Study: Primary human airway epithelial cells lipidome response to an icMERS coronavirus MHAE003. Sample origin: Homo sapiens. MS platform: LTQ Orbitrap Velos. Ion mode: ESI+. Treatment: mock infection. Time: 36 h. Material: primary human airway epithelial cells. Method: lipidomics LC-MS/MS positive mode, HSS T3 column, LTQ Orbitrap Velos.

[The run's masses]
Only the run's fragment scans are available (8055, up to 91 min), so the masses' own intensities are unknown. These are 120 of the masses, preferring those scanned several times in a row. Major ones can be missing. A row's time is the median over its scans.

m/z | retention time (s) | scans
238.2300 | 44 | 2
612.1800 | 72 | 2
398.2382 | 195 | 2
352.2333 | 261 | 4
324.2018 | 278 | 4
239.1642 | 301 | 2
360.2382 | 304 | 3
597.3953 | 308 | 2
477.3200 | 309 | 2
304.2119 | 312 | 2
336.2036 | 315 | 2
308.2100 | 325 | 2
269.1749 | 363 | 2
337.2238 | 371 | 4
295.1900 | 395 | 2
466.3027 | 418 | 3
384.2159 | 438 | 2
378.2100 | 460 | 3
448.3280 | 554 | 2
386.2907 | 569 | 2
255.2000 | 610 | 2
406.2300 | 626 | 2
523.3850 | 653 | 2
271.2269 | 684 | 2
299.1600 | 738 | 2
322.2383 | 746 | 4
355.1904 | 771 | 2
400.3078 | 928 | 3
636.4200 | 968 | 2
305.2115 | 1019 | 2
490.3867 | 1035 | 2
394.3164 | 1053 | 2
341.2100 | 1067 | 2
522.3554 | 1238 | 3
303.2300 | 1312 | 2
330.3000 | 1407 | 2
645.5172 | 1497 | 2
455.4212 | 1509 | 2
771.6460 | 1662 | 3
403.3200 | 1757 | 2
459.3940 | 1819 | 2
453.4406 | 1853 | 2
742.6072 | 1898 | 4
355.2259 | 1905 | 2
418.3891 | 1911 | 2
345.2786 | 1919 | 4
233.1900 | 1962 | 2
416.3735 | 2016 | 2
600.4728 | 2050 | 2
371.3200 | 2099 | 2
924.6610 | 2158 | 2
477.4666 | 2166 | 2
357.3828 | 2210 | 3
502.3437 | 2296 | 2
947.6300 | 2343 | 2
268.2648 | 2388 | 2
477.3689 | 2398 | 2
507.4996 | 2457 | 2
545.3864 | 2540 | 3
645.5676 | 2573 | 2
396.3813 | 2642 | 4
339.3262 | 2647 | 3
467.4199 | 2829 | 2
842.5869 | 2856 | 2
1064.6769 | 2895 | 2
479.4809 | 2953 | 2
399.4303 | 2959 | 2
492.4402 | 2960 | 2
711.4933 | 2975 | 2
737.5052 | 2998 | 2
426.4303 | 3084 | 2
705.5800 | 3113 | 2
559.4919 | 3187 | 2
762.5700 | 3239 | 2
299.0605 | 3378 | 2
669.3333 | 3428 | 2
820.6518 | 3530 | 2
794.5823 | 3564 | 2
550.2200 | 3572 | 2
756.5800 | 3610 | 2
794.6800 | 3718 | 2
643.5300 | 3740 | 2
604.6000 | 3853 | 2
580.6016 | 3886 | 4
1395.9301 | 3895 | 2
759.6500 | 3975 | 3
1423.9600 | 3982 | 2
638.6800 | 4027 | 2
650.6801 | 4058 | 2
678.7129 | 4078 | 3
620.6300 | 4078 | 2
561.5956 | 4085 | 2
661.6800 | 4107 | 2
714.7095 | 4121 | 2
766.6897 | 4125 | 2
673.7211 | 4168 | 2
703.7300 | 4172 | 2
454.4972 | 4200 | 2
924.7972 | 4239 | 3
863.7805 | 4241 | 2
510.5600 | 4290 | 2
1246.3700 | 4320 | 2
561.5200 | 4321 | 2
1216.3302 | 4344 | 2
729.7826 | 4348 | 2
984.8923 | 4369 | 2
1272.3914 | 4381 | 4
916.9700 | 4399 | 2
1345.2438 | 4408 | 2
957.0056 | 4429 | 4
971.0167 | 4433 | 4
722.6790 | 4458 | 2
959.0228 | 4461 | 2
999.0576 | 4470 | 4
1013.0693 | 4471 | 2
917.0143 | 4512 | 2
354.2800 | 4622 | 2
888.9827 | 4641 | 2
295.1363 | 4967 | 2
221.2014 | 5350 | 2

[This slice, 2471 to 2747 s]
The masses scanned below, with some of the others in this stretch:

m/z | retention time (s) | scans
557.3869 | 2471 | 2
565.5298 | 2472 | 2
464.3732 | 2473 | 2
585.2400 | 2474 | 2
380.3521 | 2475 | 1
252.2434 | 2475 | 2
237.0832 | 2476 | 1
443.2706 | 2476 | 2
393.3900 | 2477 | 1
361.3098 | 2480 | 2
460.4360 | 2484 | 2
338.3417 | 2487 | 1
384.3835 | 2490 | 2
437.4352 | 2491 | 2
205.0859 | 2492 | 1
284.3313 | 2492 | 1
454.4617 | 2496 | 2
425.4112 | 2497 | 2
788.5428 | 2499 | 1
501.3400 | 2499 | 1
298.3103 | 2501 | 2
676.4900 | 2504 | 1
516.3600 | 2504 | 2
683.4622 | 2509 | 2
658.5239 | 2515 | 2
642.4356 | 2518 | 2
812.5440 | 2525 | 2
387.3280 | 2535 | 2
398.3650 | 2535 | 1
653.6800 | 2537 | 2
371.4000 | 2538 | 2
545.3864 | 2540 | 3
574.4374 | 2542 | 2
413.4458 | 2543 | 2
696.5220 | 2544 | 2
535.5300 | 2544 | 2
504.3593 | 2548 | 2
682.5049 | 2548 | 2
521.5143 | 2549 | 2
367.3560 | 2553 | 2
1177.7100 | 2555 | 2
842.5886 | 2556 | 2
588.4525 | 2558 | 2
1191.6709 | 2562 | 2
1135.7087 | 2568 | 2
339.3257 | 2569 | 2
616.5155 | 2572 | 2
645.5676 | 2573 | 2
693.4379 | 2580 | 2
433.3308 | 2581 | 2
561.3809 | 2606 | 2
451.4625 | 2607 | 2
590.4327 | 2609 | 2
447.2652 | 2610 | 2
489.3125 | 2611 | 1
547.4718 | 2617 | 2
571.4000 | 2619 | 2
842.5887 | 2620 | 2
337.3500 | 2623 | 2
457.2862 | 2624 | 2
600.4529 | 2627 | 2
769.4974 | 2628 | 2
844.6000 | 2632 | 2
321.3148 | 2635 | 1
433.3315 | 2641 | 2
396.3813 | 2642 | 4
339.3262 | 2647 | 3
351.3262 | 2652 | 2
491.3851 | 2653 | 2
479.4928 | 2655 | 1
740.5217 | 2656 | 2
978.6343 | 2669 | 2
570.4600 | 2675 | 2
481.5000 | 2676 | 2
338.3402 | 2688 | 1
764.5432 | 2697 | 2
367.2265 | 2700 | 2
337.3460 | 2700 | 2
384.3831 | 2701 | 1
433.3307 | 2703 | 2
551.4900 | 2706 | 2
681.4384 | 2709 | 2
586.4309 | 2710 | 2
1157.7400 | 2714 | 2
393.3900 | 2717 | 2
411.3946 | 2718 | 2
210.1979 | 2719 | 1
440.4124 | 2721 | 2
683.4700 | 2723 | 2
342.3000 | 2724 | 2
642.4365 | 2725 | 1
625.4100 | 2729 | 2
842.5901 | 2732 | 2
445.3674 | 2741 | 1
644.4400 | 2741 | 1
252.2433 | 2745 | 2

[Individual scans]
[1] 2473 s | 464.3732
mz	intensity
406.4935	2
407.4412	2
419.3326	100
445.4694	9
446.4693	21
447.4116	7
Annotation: Tentative composition C28H50NO4+. This scan alone may not settle the call. Some main peaks are unassigned, so the spectrum may be mixed.

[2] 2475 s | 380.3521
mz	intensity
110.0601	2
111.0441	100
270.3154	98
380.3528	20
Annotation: Ion C24H46NO2+, likely [M+H]+ of C24H45NO2; structure open.
Chance of each structure for C24H45NO2 [M+H]+: CCCCCCCCCCCCCCCCCCNCc1ccc(CO)o1 (in silico): 0.23 | something else: 0.77

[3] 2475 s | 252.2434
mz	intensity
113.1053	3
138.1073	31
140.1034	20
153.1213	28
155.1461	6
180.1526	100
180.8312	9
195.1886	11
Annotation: Ion formula C15H30N3+; adduct and structure open. This scan alone may not settle the call. Some main peaks are unassigned, so the spectrum may be mixed.

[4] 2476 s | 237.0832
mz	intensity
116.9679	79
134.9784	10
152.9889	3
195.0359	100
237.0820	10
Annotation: Likely inorganic or metal-containing ion.

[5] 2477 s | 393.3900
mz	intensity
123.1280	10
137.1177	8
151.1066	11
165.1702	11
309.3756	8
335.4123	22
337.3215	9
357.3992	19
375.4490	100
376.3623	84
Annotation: Losses from the precursor: NH3 to 376.3623. Fragments with one fitting formula: 151.1066 C5H15N2O3+. Formula: undetermined. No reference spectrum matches.

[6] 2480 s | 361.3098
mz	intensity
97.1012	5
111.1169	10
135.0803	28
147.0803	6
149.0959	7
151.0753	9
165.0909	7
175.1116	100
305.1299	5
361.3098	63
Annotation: Level 4: C24H41O2+.

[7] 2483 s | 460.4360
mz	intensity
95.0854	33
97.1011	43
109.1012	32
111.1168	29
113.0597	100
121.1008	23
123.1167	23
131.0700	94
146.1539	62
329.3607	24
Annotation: Fragments with one fitting formula: 146.1539 C8H20NO+, 111.1168 C8H15+, 109.1012 C8H13+, 97.1011 C7H13+, 95.0854 C7H11+. Tentative formulas, best first: C27H58NO4+, score 0.41. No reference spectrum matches.

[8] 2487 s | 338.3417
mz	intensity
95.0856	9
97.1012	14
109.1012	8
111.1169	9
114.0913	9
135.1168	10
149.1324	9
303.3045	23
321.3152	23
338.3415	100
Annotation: [M+H]+ of FA 22:1 amide, C22H43NO; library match, given at the level the spectrum supports.

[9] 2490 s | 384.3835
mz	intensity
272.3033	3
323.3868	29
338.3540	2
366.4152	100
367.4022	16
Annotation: Tentative composition C24H50NO2+. Some main peaks are unassigned, so the spectrum may be mixed.

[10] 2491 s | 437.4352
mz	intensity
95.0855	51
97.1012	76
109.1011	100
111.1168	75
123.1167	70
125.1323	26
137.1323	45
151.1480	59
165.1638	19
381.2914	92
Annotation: Ion C29H57O2+, likely [M+H]+ of C29H56O2; structure open.

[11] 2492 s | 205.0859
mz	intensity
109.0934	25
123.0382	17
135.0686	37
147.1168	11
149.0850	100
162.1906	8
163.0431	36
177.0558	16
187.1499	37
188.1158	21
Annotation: Losses from the precursor: C2H4 to 177.0558. Tentative composition C12H13O3+. This scan alone may not settle the call. Some main peaks are unassigned, so the spectrum may be mixed.

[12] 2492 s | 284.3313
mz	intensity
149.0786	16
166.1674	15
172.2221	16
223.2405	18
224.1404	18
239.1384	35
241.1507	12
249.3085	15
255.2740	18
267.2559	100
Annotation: Tentative composition C19H42N+.

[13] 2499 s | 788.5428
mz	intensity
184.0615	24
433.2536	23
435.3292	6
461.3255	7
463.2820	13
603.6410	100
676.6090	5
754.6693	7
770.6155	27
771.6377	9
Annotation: Tentative composition C42H79NO10P+. Some main peaks are unassigned, so the spectrum may be mixed.

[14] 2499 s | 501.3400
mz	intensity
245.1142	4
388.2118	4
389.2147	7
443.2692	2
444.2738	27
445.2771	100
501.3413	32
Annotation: Losses from the precursor: C4H8 to 445.2771. Tentative formulas, best first: C27H49O8+, score 0.33. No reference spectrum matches.

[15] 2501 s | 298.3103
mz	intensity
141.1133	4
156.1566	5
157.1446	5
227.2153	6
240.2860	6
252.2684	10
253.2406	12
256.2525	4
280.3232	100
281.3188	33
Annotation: Ion formula C19H40NO+; adduct and structure open.

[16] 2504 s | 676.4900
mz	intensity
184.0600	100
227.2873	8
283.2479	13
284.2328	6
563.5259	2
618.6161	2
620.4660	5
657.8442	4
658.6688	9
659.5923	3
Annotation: Tentative composition C36H71NO8P+. Likely class: Glycerophospholipids.

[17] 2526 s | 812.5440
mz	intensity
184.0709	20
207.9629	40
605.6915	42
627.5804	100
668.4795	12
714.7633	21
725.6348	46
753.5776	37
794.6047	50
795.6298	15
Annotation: Tentative composition C44H79NO10P+.

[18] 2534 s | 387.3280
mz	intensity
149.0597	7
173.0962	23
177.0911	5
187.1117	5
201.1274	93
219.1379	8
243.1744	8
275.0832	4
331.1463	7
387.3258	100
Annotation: Tentative composition C26H43O2+.

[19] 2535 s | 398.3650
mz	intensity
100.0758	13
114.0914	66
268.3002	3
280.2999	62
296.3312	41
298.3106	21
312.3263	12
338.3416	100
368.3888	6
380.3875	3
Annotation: Ion C24H48NO3+, likely [M+H]+ of C24H47NO3; structure open. Likely class: Carboxylic acids and derivatives.

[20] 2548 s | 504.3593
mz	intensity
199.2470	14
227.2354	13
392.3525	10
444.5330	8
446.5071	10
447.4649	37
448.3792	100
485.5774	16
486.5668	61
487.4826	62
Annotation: Tentative composition C30H51NO3P+. Another ion of the same compound would help confirm this.

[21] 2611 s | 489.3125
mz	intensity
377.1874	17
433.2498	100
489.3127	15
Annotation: Losses from the precursor: C4H8 to 433.2498. Tentative formulas, best first: C31H41N2O3+, score 0.10. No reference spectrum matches.

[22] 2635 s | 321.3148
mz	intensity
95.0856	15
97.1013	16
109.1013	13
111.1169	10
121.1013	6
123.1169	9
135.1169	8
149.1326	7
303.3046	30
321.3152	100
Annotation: Ion formula C22H41O+; adduct and structure open.

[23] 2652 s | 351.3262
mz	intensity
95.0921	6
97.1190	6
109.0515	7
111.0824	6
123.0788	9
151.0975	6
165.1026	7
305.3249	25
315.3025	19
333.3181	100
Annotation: Tentative composition C23H43O2+.

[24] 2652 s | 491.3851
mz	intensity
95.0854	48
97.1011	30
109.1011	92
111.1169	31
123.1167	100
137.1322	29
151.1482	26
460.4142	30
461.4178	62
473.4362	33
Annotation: Fragments with one fitting formula: 123.1167 C9H15+, 111.1169 C8H15+, 109.1011 C8H13+, 97.1011 C7H13+, 95.0854 C7H11+. Formula: undetermined. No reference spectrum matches.

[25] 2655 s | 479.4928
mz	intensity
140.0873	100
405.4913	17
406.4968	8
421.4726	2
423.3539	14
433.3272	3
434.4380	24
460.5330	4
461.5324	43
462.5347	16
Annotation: Losses from the precursor: C2H7N to 434.4380, C2H2O3 to 405.4913. Formula: undetermined. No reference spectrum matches.

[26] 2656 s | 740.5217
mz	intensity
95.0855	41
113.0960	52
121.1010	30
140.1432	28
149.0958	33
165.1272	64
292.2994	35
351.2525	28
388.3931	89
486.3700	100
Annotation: Ion formula C41H75NO8P+; adduct and structure open.

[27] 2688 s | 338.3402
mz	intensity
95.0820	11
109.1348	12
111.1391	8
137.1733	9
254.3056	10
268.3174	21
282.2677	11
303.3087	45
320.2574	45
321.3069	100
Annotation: Tentative composition C22H44NO+. This spectrum alone may not be enough to confirm it. Some main peaks are unassigned, so the spectrum may be mixed.

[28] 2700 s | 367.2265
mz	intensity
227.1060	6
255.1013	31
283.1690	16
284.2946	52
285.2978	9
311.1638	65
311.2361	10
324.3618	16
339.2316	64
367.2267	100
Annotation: Ion formula C24H31O3+; adduct and structure open.

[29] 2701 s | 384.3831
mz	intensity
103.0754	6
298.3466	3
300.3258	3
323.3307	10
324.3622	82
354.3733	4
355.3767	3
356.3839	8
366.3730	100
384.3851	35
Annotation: Ion C24H50NO2+, likely [M+H]+ of C24H49NO2; structure open.

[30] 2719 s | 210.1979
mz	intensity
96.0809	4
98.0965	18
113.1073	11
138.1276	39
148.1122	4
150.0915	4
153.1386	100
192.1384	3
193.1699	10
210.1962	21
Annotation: Ion C12H24N3+, likely [M+H]+ of C12H23N3; structure open.

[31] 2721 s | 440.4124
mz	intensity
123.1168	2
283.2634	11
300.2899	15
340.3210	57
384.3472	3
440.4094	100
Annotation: Ion C27H54NO3+, likely [M+H]+ of C27H53NO3; structure open.
Chance of each structure for C27H53NO3 [M+H]+: CCCCCCCCCCCCCCCC(=O)OCCN1C(C)(C)CC(O)CC1(C)C (in silico): 0.22 | something else: 0.78

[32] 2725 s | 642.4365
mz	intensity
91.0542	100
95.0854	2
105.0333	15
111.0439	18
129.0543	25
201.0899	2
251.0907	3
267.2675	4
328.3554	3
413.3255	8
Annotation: Ion C38H60NO7+, likely [M+NH4]+ of C38H56O7; structure open.
Chance of each structure for C38H56O7 [M+NH4]+: CCCCCCCCCCCCCCCCCC(=O)OCC(O)C1OC(c2ccccc2)OC2COC(c3ccccc3)OC21: 0.07 | CC(C)CCCCCCCCCCCCCCC(=O)OCC(O)C1OC(c2ccccc2)OC2COC(c3ccccc3)OC21: 0.04 | something else: 0.89

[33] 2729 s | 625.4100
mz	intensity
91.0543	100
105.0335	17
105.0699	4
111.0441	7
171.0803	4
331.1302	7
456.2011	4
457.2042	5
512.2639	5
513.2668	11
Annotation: Elutes with scan 32, and together they fit one molecule, C38H56O7, as [M+NH4]+ there and [M+H]+ here. That would make the ion C38H57O7+.

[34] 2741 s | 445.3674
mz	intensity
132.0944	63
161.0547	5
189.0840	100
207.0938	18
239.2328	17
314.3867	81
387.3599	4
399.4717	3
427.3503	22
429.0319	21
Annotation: Tentative composition C27H50NaO3+. Another ion of the same compound would help confirm this. Some main peaks are unassigned, so the spectrum may be mixed.

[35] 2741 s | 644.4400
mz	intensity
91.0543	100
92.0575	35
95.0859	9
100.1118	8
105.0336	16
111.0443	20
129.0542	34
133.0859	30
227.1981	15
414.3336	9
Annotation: Fragments with one fitting formula: 100.1118 C6H14N+, 95.0859 C7H11+, 91.0543 C7H7+. Formula: undetermined. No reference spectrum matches.

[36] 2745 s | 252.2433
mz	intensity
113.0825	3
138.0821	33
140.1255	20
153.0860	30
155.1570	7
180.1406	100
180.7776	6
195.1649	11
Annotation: Ion formula C15H30N3+; adduct and structure open. This scan alone may not settle the call. Some main peaks are unassigned, so the spectrum may be mixed.

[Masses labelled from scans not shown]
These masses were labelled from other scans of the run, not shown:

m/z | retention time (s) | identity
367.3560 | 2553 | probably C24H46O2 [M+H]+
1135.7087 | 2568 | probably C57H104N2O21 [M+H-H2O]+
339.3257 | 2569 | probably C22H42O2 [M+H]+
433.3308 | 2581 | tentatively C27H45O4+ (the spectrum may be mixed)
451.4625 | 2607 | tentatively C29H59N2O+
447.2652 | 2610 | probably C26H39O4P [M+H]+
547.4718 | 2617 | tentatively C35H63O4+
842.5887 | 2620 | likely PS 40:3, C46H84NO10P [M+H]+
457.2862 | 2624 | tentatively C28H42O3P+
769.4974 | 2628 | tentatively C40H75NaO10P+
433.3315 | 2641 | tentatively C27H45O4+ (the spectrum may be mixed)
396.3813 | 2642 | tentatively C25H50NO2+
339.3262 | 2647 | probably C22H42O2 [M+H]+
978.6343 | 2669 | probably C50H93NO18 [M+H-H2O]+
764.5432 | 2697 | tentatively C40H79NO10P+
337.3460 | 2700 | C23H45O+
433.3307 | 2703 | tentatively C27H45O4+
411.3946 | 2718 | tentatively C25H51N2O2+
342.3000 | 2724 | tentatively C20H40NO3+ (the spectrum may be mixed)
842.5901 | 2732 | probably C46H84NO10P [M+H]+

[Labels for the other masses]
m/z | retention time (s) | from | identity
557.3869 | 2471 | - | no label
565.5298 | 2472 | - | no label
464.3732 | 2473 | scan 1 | tentatively C28H50NO4+ (the spectrum may be mixed)
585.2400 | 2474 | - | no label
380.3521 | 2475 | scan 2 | probably C24H45NO2 [M+H]+
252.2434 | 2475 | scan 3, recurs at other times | probably C15H30N3+ (the spectrum may be mixed) (perhaps background, or a peak's tail)
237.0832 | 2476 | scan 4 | probably an inorganic or metal-containing ion
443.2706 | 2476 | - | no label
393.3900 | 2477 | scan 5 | no label
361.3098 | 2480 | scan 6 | C24H41O2+
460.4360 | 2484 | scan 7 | no label
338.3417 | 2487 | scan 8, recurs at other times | putatively FA 22:1 amide, C22H43NO [M+H]+, usually a lab contaminant (perhaps background, or a peak's tail)
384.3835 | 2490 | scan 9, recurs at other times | tentatively C24H50NO2+ (the spectrum may be mixed) (perhaps background, or a peak's tail)
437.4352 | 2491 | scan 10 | probably C29H56O2 [M+H]+
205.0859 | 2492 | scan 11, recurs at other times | tentatively C12H13O3+ (the spectrum may be mixed) (perhaps background, or a peak's tail)
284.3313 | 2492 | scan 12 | tentatively C19H42N+
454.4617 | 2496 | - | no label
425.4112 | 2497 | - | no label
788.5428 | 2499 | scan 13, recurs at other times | tentatively C42H79NO10P+ (the spectrum may be mixed) (perhaps background, or a peak's tail)
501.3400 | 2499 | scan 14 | no label
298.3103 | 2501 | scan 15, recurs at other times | probably C19H40NO+ (perhaps background, or a peak's tail)
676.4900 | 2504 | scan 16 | tentatively C36H71NO8P+
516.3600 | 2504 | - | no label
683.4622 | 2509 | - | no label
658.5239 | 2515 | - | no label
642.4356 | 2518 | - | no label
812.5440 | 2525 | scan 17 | tentatively C44H79NO10P+
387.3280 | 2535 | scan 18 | tentatively C26H43O2+
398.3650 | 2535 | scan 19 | probably C24H47NO3 [M+H]+
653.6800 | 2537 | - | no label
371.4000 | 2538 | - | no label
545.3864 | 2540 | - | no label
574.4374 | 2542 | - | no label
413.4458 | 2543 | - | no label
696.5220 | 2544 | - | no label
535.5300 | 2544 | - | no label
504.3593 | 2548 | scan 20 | tentatively C30H51NO3P+
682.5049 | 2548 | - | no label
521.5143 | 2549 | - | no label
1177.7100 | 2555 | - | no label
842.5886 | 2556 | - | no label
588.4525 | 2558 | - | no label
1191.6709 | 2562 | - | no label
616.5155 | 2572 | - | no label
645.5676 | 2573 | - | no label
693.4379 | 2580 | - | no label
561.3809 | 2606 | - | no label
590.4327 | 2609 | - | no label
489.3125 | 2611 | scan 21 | no label
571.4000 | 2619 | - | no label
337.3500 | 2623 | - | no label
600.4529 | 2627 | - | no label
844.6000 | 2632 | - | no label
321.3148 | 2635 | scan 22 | C22H41O+
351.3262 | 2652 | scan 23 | tentatively C23H43O2+
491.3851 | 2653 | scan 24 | no label
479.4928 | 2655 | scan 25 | no label
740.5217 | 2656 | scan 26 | C41H75NO8P+
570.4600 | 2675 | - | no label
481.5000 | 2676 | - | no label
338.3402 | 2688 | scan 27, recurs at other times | tentatively C22H44NO+ (the spectrum may be mixed) (perhaps background, or a peak's tail)
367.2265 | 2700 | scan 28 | C24H31O3+
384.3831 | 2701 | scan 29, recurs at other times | probably C24H49NO2 [M+H]+ (perhaps background, or a peak's tail)
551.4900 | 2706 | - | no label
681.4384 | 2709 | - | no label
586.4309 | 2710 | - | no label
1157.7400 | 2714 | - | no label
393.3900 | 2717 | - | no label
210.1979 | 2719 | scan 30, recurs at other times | probably C12H23N3 [M+H]+ (perhaps background, or a peak's tail)
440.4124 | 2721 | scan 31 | probably C27H53NO3 [M+H]+
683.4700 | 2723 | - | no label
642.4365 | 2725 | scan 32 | probably C38H56O7 [M+NH4]+
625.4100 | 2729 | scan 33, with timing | probably [M+H]+ of the molecule that gives 642.4365 (C38H56O7)
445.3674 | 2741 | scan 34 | tentatively C27H50NaO3+ (the spectrum may be mixed)
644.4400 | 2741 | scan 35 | no label
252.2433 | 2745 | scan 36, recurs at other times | probably C15H30N3+ (the spectrum may be mixed) (perhaps background, or a peak's tail)

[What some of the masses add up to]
- At 2725 s, 2 masses probably come from one molecule, C38H56O7: 642.4365 [M+NH4]+ and 625.4100 [M+H]+.